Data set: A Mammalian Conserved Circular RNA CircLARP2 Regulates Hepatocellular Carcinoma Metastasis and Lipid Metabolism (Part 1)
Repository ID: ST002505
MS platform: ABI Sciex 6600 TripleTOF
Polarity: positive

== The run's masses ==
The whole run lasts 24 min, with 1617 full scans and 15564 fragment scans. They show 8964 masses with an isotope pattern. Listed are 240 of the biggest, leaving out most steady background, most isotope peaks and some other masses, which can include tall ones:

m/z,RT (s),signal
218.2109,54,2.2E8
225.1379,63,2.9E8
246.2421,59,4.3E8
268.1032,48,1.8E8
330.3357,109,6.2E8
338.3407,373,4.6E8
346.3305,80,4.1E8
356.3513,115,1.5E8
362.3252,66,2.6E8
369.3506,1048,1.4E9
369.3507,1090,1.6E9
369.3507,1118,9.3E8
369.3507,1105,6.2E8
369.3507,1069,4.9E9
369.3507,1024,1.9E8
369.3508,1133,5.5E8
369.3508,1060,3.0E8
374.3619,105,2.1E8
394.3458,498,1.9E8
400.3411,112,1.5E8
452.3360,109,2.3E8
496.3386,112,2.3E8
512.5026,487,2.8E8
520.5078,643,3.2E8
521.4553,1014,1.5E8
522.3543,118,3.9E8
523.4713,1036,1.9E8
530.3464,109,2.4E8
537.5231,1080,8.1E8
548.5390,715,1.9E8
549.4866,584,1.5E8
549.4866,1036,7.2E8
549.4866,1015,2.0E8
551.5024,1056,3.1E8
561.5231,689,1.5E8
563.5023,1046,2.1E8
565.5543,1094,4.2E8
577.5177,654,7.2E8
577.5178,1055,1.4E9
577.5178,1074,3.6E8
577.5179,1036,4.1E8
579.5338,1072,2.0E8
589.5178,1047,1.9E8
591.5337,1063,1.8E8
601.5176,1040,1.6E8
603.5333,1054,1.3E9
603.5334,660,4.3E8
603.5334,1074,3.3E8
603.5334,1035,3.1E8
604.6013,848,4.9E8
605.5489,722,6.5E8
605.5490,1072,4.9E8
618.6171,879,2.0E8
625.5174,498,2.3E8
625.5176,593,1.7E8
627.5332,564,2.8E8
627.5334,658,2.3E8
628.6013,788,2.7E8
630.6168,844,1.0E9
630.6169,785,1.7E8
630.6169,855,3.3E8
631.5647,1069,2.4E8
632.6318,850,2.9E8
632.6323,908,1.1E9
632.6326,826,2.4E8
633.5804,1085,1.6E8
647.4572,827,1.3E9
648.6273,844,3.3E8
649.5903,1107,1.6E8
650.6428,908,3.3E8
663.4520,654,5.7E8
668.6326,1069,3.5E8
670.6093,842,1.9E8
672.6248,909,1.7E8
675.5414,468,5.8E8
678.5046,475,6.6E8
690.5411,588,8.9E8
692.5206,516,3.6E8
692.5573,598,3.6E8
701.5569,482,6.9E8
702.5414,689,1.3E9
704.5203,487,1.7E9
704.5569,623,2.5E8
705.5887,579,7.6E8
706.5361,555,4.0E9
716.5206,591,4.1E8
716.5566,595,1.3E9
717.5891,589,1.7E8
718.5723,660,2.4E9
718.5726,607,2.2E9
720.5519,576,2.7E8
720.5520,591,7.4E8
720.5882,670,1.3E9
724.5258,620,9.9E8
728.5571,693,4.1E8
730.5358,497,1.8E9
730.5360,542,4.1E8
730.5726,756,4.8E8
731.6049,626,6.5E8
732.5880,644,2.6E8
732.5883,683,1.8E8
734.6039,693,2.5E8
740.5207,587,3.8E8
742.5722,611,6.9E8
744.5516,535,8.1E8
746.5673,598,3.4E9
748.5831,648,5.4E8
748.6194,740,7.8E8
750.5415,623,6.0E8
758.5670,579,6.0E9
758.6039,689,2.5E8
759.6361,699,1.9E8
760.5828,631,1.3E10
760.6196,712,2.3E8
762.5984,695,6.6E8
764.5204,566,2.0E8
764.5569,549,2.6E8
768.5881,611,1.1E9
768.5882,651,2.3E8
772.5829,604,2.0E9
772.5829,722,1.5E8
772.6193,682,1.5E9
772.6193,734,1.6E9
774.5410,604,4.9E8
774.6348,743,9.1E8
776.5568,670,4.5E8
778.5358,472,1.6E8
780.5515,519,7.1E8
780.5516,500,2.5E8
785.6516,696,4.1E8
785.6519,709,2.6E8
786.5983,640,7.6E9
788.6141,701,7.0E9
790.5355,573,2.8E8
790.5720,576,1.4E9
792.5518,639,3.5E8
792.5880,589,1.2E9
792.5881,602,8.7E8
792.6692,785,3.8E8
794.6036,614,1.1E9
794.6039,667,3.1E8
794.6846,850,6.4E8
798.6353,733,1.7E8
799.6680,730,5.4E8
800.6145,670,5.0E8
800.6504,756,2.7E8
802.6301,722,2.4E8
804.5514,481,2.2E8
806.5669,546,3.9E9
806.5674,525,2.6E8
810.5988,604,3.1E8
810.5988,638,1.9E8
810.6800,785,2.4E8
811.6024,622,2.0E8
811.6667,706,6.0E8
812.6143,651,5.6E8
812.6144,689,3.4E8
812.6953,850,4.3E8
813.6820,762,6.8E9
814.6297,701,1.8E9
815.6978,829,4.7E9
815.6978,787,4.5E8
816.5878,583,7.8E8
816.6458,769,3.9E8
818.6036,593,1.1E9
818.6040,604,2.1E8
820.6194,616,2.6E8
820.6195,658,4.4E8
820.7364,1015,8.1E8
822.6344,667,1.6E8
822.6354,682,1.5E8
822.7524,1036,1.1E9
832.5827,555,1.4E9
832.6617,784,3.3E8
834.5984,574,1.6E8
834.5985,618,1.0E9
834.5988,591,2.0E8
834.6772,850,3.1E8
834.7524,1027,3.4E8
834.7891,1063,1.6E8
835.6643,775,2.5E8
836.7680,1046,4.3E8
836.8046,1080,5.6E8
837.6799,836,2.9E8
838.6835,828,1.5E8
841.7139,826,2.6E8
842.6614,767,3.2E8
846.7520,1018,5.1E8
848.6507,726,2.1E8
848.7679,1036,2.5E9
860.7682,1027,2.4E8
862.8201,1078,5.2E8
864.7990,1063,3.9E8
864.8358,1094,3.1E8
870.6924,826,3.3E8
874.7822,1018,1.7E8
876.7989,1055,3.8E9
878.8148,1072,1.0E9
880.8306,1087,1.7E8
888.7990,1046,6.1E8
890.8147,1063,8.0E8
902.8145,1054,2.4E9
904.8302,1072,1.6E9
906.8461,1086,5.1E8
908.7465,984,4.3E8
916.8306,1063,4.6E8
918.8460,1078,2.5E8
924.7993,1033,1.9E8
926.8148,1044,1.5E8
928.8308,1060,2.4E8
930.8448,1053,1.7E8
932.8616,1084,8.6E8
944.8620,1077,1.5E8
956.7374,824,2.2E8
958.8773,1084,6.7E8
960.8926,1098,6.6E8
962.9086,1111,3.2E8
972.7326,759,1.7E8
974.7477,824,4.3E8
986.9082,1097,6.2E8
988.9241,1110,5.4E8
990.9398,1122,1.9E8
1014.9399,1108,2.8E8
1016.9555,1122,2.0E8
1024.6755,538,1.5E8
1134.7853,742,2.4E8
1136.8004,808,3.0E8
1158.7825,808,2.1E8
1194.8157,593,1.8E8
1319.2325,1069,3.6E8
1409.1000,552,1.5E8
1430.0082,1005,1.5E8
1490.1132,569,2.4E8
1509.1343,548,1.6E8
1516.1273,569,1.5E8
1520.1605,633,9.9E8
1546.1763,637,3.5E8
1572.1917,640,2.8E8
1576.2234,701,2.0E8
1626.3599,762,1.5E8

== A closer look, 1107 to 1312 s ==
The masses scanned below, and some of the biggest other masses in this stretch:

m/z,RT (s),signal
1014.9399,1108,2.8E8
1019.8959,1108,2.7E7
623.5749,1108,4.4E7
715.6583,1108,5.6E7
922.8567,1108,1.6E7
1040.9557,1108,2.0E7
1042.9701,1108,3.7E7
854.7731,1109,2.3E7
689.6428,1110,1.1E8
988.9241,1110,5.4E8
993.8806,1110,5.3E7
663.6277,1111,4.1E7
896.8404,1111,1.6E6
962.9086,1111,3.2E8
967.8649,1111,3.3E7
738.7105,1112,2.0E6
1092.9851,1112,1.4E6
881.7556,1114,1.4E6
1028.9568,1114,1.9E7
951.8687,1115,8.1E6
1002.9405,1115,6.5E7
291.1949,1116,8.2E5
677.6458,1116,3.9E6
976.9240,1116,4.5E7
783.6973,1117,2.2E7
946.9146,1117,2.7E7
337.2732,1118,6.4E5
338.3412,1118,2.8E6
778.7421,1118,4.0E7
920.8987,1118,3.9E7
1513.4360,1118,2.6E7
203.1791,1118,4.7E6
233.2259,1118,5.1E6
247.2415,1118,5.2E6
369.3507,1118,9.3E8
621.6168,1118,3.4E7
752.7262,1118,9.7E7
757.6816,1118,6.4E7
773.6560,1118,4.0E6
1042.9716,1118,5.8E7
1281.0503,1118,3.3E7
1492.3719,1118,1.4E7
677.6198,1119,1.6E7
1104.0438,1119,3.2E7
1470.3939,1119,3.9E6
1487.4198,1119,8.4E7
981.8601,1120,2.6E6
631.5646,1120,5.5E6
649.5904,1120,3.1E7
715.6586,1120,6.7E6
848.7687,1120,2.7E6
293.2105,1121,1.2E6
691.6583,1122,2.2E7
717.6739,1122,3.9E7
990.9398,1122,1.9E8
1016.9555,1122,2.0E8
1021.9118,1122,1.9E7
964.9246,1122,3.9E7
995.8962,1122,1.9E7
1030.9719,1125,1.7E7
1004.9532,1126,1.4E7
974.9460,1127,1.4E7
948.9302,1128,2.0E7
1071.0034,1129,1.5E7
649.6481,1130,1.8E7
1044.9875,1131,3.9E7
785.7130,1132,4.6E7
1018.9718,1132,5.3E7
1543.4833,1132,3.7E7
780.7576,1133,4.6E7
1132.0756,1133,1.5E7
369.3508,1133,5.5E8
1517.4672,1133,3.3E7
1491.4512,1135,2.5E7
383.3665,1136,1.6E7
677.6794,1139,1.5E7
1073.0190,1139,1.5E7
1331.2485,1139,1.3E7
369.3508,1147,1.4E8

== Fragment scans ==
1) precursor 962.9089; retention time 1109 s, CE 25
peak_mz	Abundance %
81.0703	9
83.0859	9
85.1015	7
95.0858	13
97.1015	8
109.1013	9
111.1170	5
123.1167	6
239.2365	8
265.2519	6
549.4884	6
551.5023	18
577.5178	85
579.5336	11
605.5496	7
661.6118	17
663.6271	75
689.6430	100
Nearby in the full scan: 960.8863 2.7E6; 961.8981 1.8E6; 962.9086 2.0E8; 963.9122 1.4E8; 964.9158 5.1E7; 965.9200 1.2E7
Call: [M+NH4]+ of TG 58:1, C61H116O6 (rule-based lipid annotation).
Peak assignments:
  m/z 81.0703 C6H9+
  m/z 83.0859 C6H11+
  m/z 85.1015 C6H13+
  m/z 95.0858 C7H11+
  m/z 97.1015 C7H13+
  m/z 109.1013 C8H13+
  m/z 111.1170 C8H15+
  m/z 123.1167 C9H15+
  m/z 239.2365 C16H31O+
  m/z 265.2519 C18H33O+
  m/z 549.4884 C35H65O4+
  m/z 551.5023 C35H67O4+
  m/z 577.5178 C37H69O4+
  m/z 579.5336 C37H71O4+
  m/z 605.5496 C39H73O4+
  m/z 661.6118 C43H81O4+
  m/z 663.6271 C43H83O4+
  m/z 689.6430 C45H85O4+

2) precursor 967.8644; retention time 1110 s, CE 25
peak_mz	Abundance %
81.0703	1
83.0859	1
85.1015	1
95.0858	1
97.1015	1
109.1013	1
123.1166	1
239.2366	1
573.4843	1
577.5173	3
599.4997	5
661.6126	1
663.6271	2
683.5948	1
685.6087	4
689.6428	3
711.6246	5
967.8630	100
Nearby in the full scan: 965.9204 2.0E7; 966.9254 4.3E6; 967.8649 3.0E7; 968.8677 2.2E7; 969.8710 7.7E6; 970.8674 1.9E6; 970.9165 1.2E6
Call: Appears at about the same time as scan 1, and together they fit one molecule, C61H116O6, as [M+NH4]+ there and [M+Na]+ here. That would make the ion C61H116NaO6+.
Peak assignments:
  m/z 81.0703 C6H9+
  m/z 83.0859 C6H11+
  m/z 85.1015 C6H13+
  m/z 95.0858 C7H11+
  m/z 97.1015 C7H13+
  m/z 109.1013 C8H13+
  m/z 123.1166 C9H15+
  m/z 239.2366 C16H31O+
  m/z 573.4843 C35H66NaO4+
  m/z 577.5173 C35H70NaO4+
  m/z 599.4997 C37H68NaO4+
  m/z 683.5948 C43H80NaO4+
  m/z 711.6246 C45H84NaO4+
  m/z 967.8630 C61H116NaO6+ (precursor)

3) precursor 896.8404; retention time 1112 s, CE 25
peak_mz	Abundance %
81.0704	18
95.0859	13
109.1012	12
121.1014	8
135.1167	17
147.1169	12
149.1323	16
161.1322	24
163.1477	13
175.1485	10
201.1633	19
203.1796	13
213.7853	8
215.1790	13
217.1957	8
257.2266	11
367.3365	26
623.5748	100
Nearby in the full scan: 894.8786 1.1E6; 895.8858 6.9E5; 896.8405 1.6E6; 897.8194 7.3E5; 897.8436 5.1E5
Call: Low-mass fragments fit 161.1322 C12H17+, 149.1323 C11H17+, 147.1169 C11H15+, 135.1167 C10H15+, 121.1014 C9H13+, 109.1012 C8H13+, 95.0859 C7H11+, 81.0704 C6H9+.

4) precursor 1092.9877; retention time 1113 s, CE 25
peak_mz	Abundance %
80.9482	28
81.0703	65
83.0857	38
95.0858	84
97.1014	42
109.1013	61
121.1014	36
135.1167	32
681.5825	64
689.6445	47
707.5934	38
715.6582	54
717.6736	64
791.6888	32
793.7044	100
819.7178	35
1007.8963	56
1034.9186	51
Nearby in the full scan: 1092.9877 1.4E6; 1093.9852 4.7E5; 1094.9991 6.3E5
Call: Best ion formula, uncertain: C71H130NO6+. (p = 0.79).
Peak assignments:
  m/z 81.0703 C6H9+
  m/z 83.0857 C6H11+
  m/z 95.0858 C7H11+
  m/z 97.1014 C7H13+
  m/z 109.1013 C8H13+
  m/z 121.1014 C9H13+
  m/z 135.1167 C10H15+
  m/z 681.5825 C45H77O4+
  m/z 689.6445 C45H85O4+
  m/z 715.6582 C47H87O4+

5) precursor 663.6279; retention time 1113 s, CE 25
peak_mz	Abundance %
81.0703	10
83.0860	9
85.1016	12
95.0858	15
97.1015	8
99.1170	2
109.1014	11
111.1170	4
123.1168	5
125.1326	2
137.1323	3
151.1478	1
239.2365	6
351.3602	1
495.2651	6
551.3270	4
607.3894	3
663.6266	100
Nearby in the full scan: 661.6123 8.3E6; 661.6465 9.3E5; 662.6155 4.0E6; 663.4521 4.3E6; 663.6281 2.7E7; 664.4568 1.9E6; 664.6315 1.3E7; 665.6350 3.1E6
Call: Elutes with scan 1, which has this ion among its fragments, so it may be a piece formed before the scan. Going by this scan only: The ion is best explained as C43H83O4+.
Peak assignments:
  m/z 81.0703 C6H9+
  m/z 83.0860 C6H11+
  m/z 85.1016 C6H13+
  m/z 95.0858 C7H11+
  m/z 97.1015 C7H13+
  m/z 99.1170 C7H15+
  m/z 109.1014 C8H13+
  m/z 111.1170 C8H15+
  m/z 123.1168 C9H15+
  m/z 125.1326 C9H17+
  m/z 137.1323 C10H17+
  m/z 151.1478 C11H19+
  m/z 239.2365 C16H31O+
  m/z 663.6266 C43H83O4+ (precursor)

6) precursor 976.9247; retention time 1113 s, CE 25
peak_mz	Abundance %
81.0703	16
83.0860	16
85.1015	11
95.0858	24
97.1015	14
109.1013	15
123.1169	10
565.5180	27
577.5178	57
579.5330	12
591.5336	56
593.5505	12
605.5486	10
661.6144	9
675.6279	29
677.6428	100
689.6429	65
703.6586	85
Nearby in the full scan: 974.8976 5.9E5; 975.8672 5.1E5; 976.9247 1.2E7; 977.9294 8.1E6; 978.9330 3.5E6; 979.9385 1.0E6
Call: Level 3: TG 59:1 | C62H118O6 | [M+NH4]+.
Peak assignments:
  m/z 81.0703 C6H9+
  m/z 83.0860 C6H11+
  m/z 85.1015 C6H13+
  m/z 95.0858 C7H11+
  m/z 97.1015 C7H13+
  m/z 109.1013 C8H13+
  m/z 123.1169 C9H15+
  m/z 565.5180 C36H69O4+
  m/z 577.5178 C37H69O4+
  m/z 591.5336 C38H71O4+
  m/z 593.5505 C38H73O4+
  m/z 661.6144 C43H81O4+
  m/z 675.6279 C44H83O4+
  m/z 677.6428 C44H85O4+
  m/z 689.6429 C45H85O4+
  m/z 703.6586 C46H87O4+

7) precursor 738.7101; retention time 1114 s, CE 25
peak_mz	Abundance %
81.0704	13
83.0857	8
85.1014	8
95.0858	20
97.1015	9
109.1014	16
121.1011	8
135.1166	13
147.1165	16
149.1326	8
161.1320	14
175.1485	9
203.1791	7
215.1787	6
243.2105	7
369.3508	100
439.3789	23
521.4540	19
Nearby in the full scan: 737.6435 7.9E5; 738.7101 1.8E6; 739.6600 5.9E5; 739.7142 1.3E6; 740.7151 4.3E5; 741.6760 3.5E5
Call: [M+NH4]+ of CE 23:1, C50H88O2 (rule-based lipid annotation).
Peak assignments:
  m/z 81.0704 C6H9+
  m/z 83.0857 C6H11+
  m/z 85.1014 C6H13+
  m/z 95.0858 C7H11+
  m/z 97.1015 C7H13+
  m/z 109.1014 C8H13+
  m/z 121.1011 C9H13+
  m/z 135.1166 C10H15+
  m/z 147.1165 C11H15+
  m/z 149.1326 C11H17+
  m/z 161.1320 C12H17+
  m/z 175.1485 C13H19+
  m/z 203.1791 C15H23+
  m/z 215.1787 C16H23+
  m/z 243.2105 C18H27+
  m/z 369.3508 C27H45+

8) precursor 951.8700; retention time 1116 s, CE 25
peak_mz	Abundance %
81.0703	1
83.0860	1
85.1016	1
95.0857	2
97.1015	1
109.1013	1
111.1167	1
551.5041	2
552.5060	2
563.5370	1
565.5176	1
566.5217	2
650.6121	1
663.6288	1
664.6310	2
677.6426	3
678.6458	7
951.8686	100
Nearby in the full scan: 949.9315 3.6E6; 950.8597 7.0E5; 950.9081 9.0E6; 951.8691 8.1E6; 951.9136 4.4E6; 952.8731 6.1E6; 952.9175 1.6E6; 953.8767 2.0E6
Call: Best ion formula, uncertain: C61H116NaO5+. This ion alone may not settle the call. (p = 0.83).
Peak assignments:
  m/z 81.0703 C6H9+
  m/z 83.0860 C6H11+
  m/z 85.1016 C6H13+
  m/z 95.0857 C7H11+
  m/z 97.1015 C7H13+
  m/z 109.1013 C8H13+
  m/z 111.1167 C8H15+
  m/z 551.5041 C35H67O4+
  m/z 563.5370 C35H72NaO3+
  m/z 565.5176 C34H70NaO4+
  m/z 951.8686 C61H116NaO5+ (precursor)

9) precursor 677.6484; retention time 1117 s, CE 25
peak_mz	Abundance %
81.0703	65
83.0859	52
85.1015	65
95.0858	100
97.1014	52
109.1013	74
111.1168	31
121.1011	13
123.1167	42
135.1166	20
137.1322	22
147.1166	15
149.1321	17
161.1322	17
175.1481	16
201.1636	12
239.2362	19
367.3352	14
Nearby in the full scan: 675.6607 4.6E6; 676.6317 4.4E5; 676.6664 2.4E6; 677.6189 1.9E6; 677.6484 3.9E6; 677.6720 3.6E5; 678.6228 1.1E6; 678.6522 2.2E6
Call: Low-mass fragments fit 161.1322 C12H17+, 149.1321 C11H17+, 147.1166 C11H15+, 137.1322 C10H17+, 135.1166 C10H15+, 123.1167 C9H15+, 121.1011 C9H13+, 111.1168 C8H15+, 109.1013 C8H13+, 97.1014 C7H13+, 95.0858 C7H11+, 85.1015 C6H13+, 83.0859 C6H11+, 81.0703 C6H9+.

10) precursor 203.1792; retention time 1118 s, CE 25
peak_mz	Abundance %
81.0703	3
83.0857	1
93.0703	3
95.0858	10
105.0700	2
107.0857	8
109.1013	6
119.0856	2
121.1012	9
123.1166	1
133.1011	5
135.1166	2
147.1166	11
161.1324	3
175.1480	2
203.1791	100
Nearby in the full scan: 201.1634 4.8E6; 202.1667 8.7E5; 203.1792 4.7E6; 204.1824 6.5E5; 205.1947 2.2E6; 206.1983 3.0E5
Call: Ion formula C15H23+; adduct and structure open. (p = 1.00).
Peak assignments:
  m/z 81.0703 C6H9+
  m/z 83.0857 C6H11+
  m/z 93.0703 C7H9+
  m/z 95.0858 C7H11+
  m/z 105.0700 C8H9+ (loss of C7H14)
  m/z 107.0857 C8H11+ (loss of C7H12)
  m/z 109.1013 C8H13+ (loss of C7H10)
  m/z 119.0856 C9H11+ (loss of C6H12)
  m/z 121.1012 C9H13+ (loss of C6H10)
  m/z 123.1166 C9H15+ (loss of C6H8)
  m/z 133.1011 C10H13+ (loss of C5H10)
  m/z 135.1166 C10H15+ (loss of C5H8)
  m/z 147.1166 C11H15+ (loss of C4H8)
  m/z 161.1324 C12H17+ (loss of C3H6)
  m/z 175.1480 C13H19+ (loss of C2H4)
  m/z 203.1791 C15H23+ (precursor)

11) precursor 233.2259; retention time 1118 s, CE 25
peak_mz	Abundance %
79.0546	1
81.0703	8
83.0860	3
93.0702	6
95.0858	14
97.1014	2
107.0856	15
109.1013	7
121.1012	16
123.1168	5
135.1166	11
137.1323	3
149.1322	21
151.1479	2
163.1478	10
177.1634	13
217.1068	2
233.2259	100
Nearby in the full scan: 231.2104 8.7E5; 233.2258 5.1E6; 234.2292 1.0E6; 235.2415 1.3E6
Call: Ion formula C17H29+; adduct and structure open. (p = 1.00).
Peak assignments:
  m/z 79.0546 C6H7+
  m/z 81.0703 C6H9+
  m/z 83.0860 C6H11+
  m/z 93.0702 C7H9+
  m/z 95.0858 C7H11+
  m/z 97.1014 C7H13+
  m/z 107.0856 C8H11+
  m/z 109.1013 C8H13+
  m/z 121.1012 C9H13+
  m/z 123.1168 C9H15+
  m/z 135.1166 C10H15+ (loss of C7H14)
  m/z 137.1323 C10H17+ (loss of C7H12)
  m/z 149.1322 C11H17+ (loss of C6H12)
  m/z 151.1479 C11H19+ (loss of C6H10)
  m/z 163.1478 C12H19+ (loss of C5H10)
  m/z 177.1634 C13H21+ (loss of C4H8)
  m/z 233.2259 C17H29+ (precursor)

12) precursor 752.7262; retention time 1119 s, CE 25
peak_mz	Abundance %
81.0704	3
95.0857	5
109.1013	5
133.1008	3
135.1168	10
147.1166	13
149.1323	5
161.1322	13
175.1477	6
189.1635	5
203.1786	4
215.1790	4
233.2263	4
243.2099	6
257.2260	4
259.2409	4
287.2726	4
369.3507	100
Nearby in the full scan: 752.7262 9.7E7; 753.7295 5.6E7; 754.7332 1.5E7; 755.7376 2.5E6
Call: Level 3: CE 24:1 | C51H90O2 | [M+NH4]+.
Peak assignments:
  m/z 95.0857 C7H11+
  m/z 109.1013 C8H13+
  m/z 135.1168 C10H15+
  m/z 147.1166 C11H15+
  m/z 149.1323 C11H17+
  m/z 161.1322 C12H17+
  m/z 175.1477 C13H19+
  m/z 189.1635 C14H21+
  m/z 215.1790 C16H23+
  m/z 233.2263 C17H29+
  m/z 369.3507 C27H45+

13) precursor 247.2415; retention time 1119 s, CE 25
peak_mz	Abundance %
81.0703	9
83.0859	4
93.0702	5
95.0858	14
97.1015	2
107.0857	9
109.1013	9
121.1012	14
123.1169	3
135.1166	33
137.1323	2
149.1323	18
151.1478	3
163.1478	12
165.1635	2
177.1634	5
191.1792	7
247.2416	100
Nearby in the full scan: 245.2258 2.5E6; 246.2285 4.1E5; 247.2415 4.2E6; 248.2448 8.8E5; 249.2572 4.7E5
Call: Ion formula C18H31+; adduct and structure open. (p = 1.00).
Peak assignments:
  m/z 81.0703 C6H9+
  m/z 83.0859 C6H11+
  m/z 93.0702 C7H9+
  m/z 95.0858 C7H11+
  m/z 97.1015 C7H13+
  m/z 107.0857 C8H11+
  m/z 109.1013 C8H13+
  m/z 121.1012 C9H13+
  m/z 123.1169 C9H15+
  m/z 135.1166 C10H15+
  m/z 137.1323 C10H17+
  m/z 149.1323 C11H17+ (loss of C7H14)
  m/z 151.1478 C11H19+ (loss of C7H12)
  m/z 163.1478 C12H19+ (loss of C6H12)
  m/z 165.1635 C12H21+ (loss of C6H10)
  m/z 177.1634 C13H21+ (loss of C5H10)
  m/z 191.1792 C14H23+ (loss of C4H8)
  m/z 247.2416 C18H31+ (precursor)

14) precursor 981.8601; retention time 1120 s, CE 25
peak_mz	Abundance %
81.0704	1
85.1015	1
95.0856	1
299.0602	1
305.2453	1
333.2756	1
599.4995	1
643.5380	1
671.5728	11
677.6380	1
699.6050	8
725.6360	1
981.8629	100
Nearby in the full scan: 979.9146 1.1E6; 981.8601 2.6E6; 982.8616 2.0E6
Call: Best ion formula, uncertain: C62H118KO5+.
Peak assignments:
  m/z 81.0704 C6H9+
  m/z 85.1015 C6H13+
  m/z 95.0856 C7H11+
  m/z 671.5728 C42H80KO3+
  m/z 677.6380 C46H86K+
  m/z 699.6050 C44H84KO3+
  m/z 981.8629 C62H118KO5+ (precursor)

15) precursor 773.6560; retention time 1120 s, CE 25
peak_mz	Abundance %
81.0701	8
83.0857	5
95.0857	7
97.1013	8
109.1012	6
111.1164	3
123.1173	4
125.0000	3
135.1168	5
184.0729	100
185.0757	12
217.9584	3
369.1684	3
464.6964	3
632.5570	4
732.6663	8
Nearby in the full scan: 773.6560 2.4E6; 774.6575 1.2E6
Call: Elutes with scan 12, and together they fit one molecule, C51H90O2, as [M+NH4]+ there and [M+K]+ here. Going by this scan only: Low-mass fragments fit 109.1012 C8H13+, 97.1013 C7H13+, 95.0857 C7H11+, 81.0701 C6H9+.

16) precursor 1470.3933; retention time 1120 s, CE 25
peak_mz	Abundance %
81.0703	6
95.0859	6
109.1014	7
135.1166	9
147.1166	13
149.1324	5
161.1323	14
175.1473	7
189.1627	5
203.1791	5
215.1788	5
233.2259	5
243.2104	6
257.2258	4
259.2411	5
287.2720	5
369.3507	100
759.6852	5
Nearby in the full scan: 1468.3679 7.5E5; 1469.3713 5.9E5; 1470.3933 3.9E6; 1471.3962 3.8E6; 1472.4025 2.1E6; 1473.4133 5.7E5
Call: Comes out with scan 12, and the two masses fit one molecule, C51H90O2, as [M+NH4]+ there and [2M+H]+ here. Probably CE 24:1, C51H90O2, as [2M+H]+. This ion alone may not settle the call. (p = 0.74).
Peak assignments:
  m/z 81.0703 C6H9+
  m/z 95.0859 C7H11+
  m/z 109.1014 C8H13+
  m/z 135.1166 C10H15+
  m/z 147.1166 C11H15+
  m/z 149.1324 C11H17+
  m/z 161.1323 C12H17+
  m/z 203.1791 C15H23+
  m/z 215.1788 C16H23+
  m/z 233.2259 C17H29+
  m/z 243.2104 C18H27+
  m/z 257.2258 C19H29+
  m/z 369.3507 C27H45+

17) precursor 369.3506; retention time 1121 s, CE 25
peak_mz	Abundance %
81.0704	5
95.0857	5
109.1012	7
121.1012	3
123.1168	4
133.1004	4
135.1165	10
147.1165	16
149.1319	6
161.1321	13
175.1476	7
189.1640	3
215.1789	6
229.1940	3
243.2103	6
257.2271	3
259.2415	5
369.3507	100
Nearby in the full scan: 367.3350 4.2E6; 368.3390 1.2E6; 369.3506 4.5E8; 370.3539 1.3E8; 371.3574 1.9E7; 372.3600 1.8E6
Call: Ion formula C27H45+; adduct and structure open. Possibly formed in the source. (p = 1.00).
Peak assignments:
  m/z 81.0704 C6H9+
  m/z 95.0857 C7H11+
  m/z 109.1012 C8H13+
  m/z 121.1012 C9H13+
  m/z 123.1168 C9H15+
  m/z 133.1004 C10H13+
  m/z 135.1165 C10H15+
  m/z 147.1165 C11H15+
  m/z 149.1319 C11H17+
  m/z 161.1321 C12H17+
  m/z 175.1476 C13H19+
  m/z 189.1640 C14H21+
  m/z 215.1789 C16H23+
  m/z 243.2103 C18H27+
  m/z 257.2271 C19H29+
  m/z 259.2415 C19H31+
  m/z 369.3507 C27H45+ (precursor)

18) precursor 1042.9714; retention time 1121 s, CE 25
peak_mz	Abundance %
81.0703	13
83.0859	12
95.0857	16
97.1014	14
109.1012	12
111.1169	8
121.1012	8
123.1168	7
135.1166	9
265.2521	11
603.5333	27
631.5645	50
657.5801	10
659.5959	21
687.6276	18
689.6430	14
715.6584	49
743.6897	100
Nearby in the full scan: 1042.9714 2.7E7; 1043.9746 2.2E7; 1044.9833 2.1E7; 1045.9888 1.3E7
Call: Best ion formula, uncertain: C67H128NO6+.
Peak assignments:
  m/z 81.0703 C6H9+
  m/z 83.0859 C6H11+
  m/z 95.0857 C7H11+
  m/z 97.1014 C7H13+
  m/z 109.1012 C8H13+
  m/z 111.1169 C8H15+
  m/z 121.1012 C9H13+
  m/z 123.1168 C9H15+
  m/z 135.1166 C10H15+
  m/z 265.2521 C18H33O+
  m/z 603.5333 C39H71O4+
  m/z 631.5645 C41H75O4+
  m/z 657.5801 C43H77O4+
  m/z 659.5959 C43H79O4+
  m/z 687.6276 C45H83O4+
  m/z 689.6430 C45H85O4+
  m/z 715.6584 C47H87O4+
  m/z 743.6897 C49H91O4+

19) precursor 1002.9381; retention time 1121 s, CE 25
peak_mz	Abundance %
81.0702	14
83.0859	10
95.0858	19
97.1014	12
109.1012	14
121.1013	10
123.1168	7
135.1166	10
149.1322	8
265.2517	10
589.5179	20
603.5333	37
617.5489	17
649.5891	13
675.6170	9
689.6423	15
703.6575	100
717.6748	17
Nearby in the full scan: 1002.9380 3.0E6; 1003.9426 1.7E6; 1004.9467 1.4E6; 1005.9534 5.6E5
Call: Level 3: TG 61:2 | C64H120O6 | [M+NH4]+.
Peak assignments:
  m/z 81.0702 C6H9+
  m/z 83.0859 C6H11+
  m/z 95.0858 C7H11+
  m/z 97.1014 C7H13+
  m/z 109.1012 C8H13+
  m/z 121.1013 C9H13+
  m/z 123.1168 C9H15+
  m/z 135.1166 C10H15+
  m/z 149.1322 C11H17+
  m/z 589.5179 C38H69O4+
  m/z 603.5333 C39H71O4+
  m/z 617.5489 C40H73O4+
  m/z 717.6748 C47H89O4+

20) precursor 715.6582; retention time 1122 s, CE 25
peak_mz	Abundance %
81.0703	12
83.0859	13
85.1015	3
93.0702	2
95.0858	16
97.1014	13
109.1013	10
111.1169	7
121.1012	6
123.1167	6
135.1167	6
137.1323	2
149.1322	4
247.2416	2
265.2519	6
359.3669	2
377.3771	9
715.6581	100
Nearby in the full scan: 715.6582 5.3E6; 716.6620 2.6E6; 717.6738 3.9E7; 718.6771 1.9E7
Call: Comes out with scan 18, whose fragments include this mass, so it may be a piece formed before the scan. Going by this scan only: Ion formula C47H87O4+; adduct and structure open. (p = 0.97).
Peak assignments:
  m/z 81.0703 C6H9+
  m/z 83.0859 C6H11+
  m/z 85.1015 C6H13+
  m/z 93.0702 C7H9+
  m/z 95.0858 C7H11+
  m/z 97.1014 C7H13+
  m/z 109.1013 C8H13+
  m/z 111.1169 C8H15+
  m/z 121.1012 C9H13+
  m/z 123.1167 C9H15+
  m/z 135.1167 C10H15+
  m/z 137.1323 C10H17+
  m/z 149.1322 C11H17+
  m/z 247.2416 C18H31+
  m/z 265.2519 C18H33O+
  m/z 359.3669 C26H47+
  m/z 377.3771 C26H49O+
  m/z 715.6581 C47H87O4+ (precursor)

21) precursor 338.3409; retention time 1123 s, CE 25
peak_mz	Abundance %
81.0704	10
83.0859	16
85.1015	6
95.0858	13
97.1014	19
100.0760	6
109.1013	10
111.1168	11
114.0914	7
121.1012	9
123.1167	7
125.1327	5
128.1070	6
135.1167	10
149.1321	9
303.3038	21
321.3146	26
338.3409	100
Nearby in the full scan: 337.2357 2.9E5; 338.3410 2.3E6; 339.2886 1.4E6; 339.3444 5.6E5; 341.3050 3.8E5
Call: Likely formula C22H43NO ([M+H]+, ion C22H44NO+). (p = 0.98).
Peak assignments:
  m/z 81.0704 C6H9+
  m/z 83.0859 C6H11+
  m/z 85.1015 C6H13+
  m/z 95.0858 C7H11+
  m/z 97.1014 C7H13+
  m/z 100.0760 C5H10NO+
  m/z 109.1013 C8H13+
  m/z 111.1168 C8H15+
  m/z 114.0914 C6H12NO+
  m/z 121.1012 C9H13+
  m/z 123.1167 C9H15+
  m/z 125.1327 C9H17+
  m/z 128.1070 C7H14NO+
  m/z 135.1167 C10H15+
  m/z 149.1321 C11H17+
  m/z 321.3146 C22H41O+ (loss of NH3)
  m/z 338.3409 C22H44NO+ (precursor)

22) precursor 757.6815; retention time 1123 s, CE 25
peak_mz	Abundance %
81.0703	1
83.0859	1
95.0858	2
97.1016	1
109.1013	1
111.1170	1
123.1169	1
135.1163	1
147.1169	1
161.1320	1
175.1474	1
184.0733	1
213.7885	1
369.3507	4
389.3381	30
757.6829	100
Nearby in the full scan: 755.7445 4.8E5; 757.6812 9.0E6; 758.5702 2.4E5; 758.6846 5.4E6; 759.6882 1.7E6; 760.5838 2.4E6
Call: Comes out with scan 12, and together they fit one molecule, C51H90O2, as [M+NH4]+ there and [M+Na]+ here. Probably CE 24:1, C51H90O2, as [M+Na]+. (p = 0.72).
Peak assignments:
  m/z 81.0703 C6H9+
  m/z 95.0858 C7H11+
  m/z 389.3381 C24H46NaO2+
  m/z 757.6829 C51H90NaO2+ (precursor)

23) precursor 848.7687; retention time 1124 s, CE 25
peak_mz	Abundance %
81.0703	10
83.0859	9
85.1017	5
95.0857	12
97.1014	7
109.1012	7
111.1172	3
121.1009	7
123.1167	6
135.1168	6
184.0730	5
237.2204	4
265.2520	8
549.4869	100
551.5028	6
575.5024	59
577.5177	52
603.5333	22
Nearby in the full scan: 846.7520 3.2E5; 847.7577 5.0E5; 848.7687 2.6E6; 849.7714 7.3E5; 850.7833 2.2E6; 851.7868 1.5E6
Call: triacylglycerol; TG 50:2; C53H98O6; [M+NH4]+.
Peak assignments:
  m/z 81.0703 C6H9+
  m/z 83.0859 C6H11+
  m/z 85.1017 C6H13+
  m/z 95.0857 C7H11+
  m/z 97.1014 C7H13+
  m/z 109.1012 C8H13+
  m/z 121.1009 C9H13+
  m/z 123.1167 C9H15+
  m/z 135.1168 C10H15+
  m/z 265.2520 C18H33O+
  m/z 549.4869 C35H65O4+
  m/z 551.5028 C35H67O4+
  m/z 575.5024 C37H67O4+
  m/z 577.5177 C37H69O4+
  m/z 603.5333 C39H71O4+

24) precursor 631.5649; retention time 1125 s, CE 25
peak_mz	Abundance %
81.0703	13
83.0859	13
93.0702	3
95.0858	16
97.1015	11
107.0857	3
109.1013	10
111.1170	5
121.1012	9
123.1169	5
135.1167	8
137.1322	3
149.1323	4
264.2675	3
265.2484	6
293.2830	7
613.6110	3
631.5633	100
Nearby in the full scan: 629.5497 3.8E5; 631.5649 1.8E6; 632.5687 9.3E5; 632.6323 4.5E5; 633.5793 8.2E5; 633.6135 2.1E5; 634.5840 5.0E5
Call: Ion formula C41H75O4+; adduct and structure open. (p = 0.95). Likely class: Glycerolipids.
Peak assignments:
  m/z 81.0703 C6H9+
  m/z 83.0859 C6H11+
  m/z 93.0702 C7H9+
  m/z 95.0858 C7H11+
  m/z 97.1015 C7H13+
  m/z 107.0857 C8H11+
  m/z 109.1013 C8H13+
  m/z 111.1170 C8H15+
  m/z 121.1012 C9H13+
  m/z 123.1169 C9H15+
  m/z 135.1167 C10H15+
  m/z 137.1322 C10H17+
  m/z 149.1323 C11H17+
  m/z 631.5633 C41H75O4+ (precursor)

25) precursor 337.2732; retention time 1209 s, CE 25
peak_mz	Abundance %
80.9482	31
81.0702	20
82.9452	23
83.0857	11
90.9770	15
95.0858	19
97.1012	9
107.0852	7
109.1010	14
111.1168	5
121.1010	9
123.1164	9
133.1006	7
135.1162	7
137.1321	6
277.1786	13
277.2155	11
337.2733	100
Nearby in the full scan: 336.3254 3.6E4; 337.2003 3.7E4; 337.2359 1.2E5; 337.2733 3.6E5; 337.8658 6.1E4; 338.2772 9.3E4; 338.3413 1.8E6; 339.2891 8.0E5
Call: Ion formula C21H37O3+; adduct and structure open. Possibly formed in the source. (p = 1.00).
Peak assignments:
  m/z 81.0702 C6H9+
  m/z 83.0857 C6H11+
  m/z 95.0858 C7H11+
  m/z 97.1012 C7H13+
  m/z 107.0852 C8H11+
  m/z 109.1010 C8H13+
  m/z 111.1168 C8H15+
  m/z 121.1010 C9H13+
  m/z 123.1164 C9H15+
  m/z 133.1006 C10H13+
  m/z 135.1162 C10H15+
  m/z 137.1321 C10H17+
  m/z 277.2155 C18H29O2+ (loss of C3H8O)
  m/z 337.2733 C21H37O3+ (precursor)

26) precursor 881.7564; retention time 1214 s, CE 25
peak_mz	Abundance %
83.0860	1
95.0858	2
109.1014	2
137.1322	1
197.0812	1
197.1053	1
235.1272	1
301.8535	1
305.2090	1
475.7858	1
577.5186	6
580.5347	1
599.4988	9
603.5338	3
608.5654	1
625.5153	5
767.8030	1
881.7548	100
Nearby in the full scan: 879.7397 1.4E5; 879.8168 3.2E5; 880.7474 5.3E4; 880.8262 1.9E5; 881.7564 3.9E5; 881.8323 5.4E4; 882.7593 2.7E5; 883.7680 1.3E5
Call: Ion formula C55H102NaO6+; adduct and structure open. (p = 0.98).
Peak assignments:
  m/z 83.0860 C6H11+
  m/z 95.0858 C7H11+
  m/z 109.1014 C8H13+
  m/z 137.1322 C10H17+
  m/z 197.0812 C10H13O4+
  m/z 305.2090 C17H30NaO3+
  m/z 625.5153 C39H70NaO4+
  m/z 881.7548 C55H102NaO6+ (precursor)

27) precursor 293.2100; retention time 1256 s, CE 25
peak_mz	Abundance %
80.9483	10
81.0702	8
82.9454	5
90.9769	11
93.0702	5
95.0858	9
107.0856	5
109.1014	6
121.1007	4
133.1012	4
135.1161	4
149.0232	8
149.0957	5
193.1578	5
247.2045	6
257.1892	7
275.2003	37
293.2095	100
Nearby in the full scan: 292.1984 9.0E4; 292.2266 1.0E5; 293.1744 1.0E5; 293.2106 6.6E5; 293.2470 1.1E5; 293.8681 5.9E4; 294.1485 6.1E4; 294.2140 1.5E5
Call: Neutral losses: H2O to 275.2003, 2 H2O to 257.1892, CH2O2 to 247.2045. Low-mass fragments fit 149.0957 C10H13O+, 133.1012 C10H13+, 109.1014 C8H13+, 107.0856 C8H11+, 95.0858 C7H11+, 93.0702 C7H9+, 81.0702 C6H9+.

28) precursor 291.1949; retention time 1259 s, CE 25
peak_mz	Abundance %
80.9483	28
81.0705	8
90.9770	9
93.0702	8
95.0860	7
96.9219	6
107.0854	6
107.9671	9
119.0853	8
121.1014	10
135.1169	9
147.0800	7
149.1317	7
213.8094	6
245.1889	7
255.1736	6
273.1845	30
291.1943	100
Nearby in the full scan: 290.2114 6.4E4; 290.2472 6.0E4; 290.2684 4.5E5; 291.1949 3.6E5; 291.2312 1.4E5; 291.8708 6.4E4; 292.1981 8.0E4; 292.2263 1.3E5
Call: Ion formula C18H27O3+; adduct and structure open. (p = 1.00).
Peak assignments:
  m/z 81.0705 C6H9+
  m/z 93.0702 C7H9+
  m/z 95.0860 C7H11+
  m/z 107.0854 C8H11+
  m/z 119.0853 C9H11+
  m/z 121.1014 C9H13+
  m/z 135.1169 C10H15+
  m/z 147.0800 C10H11O+
  m/z 149.1317 C11H17+
  m/z 255.1736 C18H23O+ (loss of 2 H2O)
  m/z 273.1845 C18H25O2+ (loss of H2O)
  m/z 291.1943 C18H27O3+ (precursor)

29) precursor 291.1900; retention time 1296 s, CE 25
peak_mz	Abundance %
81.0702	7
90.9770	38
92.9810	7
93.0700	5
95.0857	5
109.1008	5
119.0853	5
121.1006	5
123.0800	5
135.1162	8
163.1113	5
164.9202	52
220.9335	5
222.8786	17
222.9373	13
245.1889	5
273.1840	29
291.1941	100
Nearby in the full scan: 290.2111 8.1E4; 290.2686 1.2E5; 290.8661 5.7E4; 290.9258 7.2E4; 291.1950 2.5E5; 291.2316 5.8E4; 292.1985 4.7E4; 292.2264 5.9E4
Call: Low-mass fragments fit 119.0853 C9H11+, 109.1008 C8H13+, 95.0857 C7H11+, 93.0700 C7H9+, 81.0702 C6H9+.

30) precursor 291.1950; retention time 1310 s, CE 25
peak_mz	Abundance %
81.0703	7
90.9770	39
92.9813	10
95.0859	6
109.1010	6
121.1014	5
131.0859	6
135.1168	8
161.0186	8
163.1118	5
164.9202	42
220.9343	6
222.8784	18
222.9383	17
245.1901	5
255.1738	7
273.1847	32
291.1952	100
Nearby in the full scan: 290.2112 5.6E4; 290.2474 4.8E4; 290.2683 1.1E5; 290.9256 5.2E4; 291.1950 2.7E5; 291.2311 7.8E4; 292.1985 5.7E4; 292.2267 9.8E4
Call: Best ion formula, uncertain: C18H27O3+.

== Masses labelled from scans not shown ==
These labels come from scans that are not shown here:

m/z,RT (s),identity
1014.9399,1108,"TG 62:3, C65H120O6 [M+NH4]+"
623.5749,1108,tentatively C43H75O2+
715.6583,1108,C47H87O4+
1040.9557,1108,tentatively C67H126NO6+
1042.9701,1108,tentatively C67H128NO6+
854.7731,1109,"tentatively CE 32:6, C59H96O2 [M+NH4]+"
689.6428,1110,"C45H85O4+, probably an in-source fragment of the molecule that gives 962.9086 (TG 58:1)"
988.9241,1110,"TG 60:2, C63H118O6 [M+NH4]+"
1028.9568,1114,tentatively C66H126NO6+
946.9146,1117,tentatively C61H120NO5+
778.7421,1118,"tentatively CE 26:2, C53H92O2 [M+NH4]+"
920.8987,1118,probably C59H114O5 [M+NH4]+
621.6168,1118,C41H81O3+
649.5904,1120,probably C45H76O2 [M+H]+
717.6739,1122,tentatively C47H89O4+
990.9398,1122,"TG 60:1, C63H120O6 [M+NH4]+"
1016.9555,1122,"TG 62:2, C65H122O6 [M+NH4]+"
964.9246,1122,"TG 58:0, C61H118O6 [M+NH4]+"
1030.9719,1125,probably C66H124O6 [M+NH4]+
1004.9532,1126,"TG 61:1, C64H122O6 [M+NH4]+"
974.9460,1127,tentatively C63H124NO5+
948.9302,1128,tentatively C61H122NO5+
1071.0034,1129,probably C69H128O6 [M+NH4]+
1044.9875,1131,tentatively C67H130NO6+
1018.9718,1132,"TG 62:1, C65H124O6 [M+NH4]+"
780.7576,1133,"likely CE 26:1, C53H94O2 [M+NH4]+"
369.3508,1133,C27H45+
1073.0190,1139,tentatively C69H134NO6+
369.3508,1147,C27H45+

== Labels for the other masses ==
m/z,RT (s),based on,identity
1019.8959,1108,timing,probably [M+Na]+ of the molecule that gives 1014.9399 (TG 62:3)
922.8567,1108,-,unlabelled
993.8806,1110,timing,probably [M+Na]+ of the molecule that gives 988.9241 (TG 60:2)
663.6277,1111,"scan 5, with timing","C43H83O4+, probably an in-source fragment of the molecule that gives 962.9086 (TG 58:1)"
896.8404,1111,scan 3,unlabelled
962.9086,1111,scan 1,"TG 58:1, C61H116O6 [M+NH4]+"
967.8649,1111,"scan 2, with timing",probably [M+Na]+ of the molecule that gives 962.9086 (TG 58:1)
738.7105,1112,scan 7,"CE 23:1, C50H88O2 [M+NH4]+"
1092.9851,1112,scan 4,tentatively C71H130NO6+
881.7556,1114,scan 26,C55H102NaO6+
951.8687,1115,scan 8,tentatively C61H116NaO5+
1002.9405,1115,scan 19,"TG 61:2, C64H120O6 [M+NH4]+"
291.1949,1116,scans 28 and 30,C18H27O3+
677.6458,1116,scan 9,unlabelled
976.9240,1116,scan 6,"TG 59:1, C62H118O6 [M+NH4]+"
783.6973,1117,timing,probably [M+Na]+ of the molecule that gives 778.7421 (tentatively CE 26:2)
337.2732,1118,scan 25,C21H37O3+
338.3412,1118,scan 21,probably C22H43NO [M+H]+
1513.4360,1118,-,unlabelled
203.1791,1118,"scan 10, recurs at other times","C15H23+ (perhaps background, or a peak's tail)"
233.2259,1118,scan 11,C17H29+
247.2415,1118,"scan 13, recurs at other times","C18H31+ (perhaps background, or a peak's tail)"
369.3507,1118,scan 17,C27H45+
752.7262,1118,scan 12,"CE 24:1, C51H90O2 [M+NH4]+"
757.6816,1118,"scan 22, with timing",probably [M+Na]+ of the molecule that gives 752.7262 (CE 24:1)
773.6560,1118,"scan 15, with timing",probably [M+K]+ of the molecule that gives 752.7262 (CE 24:1)
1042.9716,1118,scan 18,tentatively C67H128NO6+
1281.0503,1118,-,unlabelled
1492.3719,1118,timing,probably [2M+Na]+ of the molecule that gives 752.7262 (CE 24:1)
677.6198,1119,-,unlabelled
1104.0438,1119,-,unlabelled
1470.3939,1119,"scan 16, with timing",probably [2M+H]+ of the molecule that gives 752.7262 (CE 24:1)
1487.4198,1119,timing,probably [2M+NH4]+ of the molecule that gives 752.7262 (CE 24:1)
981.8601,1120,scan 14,tentatively C62H118KO5+
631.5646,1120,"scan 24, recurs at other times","C41H75O4+ (perhaps background, or a peak's tail)"
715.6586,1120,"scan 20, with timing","C47H87O4+, probably an in-source fragment of the molecule that gives 1042.9716 (tentatively C67H128NO6+)"
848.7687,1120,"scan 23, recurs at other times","TG 50:2, C53H98O6 [M+NH4]+ (perhaps background, or a peak's tail)"
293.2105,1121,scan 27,unlabelled
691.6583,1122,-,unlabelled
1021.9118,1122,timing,probably [M+Na]+ of the molecule that gives 1016.9555 (TG 62:2)
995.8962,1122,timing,probably [M+Na]+ of the molecule that gives 990.9398 (TG 60:1)
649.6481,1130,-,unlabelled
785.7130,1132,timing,probably [M+Na]+ of the molecule that gives 780.7576 (likely CE 26:1)
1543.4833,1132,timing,probably [2M+NH4]+ of the molecule that gives 780.7576 (likely CE 26:1)
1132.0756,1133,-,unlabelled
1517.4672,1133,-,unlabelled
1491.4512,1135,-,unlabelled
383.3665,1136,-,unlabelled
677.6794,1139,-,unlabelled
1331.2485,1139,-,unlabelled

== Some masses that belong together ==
- At 1108 s, 2 masses probably come from one molecule, TG 62:3 (C65H120O6): 1014.9399 [M+NH4]+ and 1019.8959 [M+Na]+.
- At 1110 s, 2 masses probably come from one molecule, TG 60:2 (C63H118O6): 988.9241 [M+NH4]+ and 993.8806 [M+Na]+.
- At 1111 s, 4 masses probably come from one molecule, TG 58:1 (C61H116O6): 962.9086 [M+NH4]+, 967.8649 [M+Na]+, 663.6277 fragment and 689.6428 fragment.
- At 1118 s, 2 masses probably come from one molecule, tentatively CE 26:2 (C53H92O2): 778.7421 [M+NH4]+ and 783.6973 [M+Na]+.
- At 1118 s, 6 masses probably come from one molecule, CE 24:1 (C51H90O2): 752.7262 [M+NH4]+, 757.6816 [M+Na]+, 773.6560 [M+K]+, 1470.3939 [2M+H]+, 1492.3719 [2M+Na]+ and 1487.4198 [2M+NH4]+.
- At 1122 s, 2 masses probably come from one molecule, TG 62:2 (C65H122O6): 1016.9555 [M+NH4]+ and 1021.9118 [M+Na]+.
- At 1122 s, 2 masses probably come from one molecule, TG 60:1 (C63H120O6): 990.9398 [M+NH4]+ and 995.8962 [M+Na]+.
- At 1133 s, 3 masses probably come from one molecule, likely CE 26:1 (C53H94O2): 780.7576 [M+NH4]+, 785.7130 [M+Na]+ and 1543.4833 [2M+NH4]+.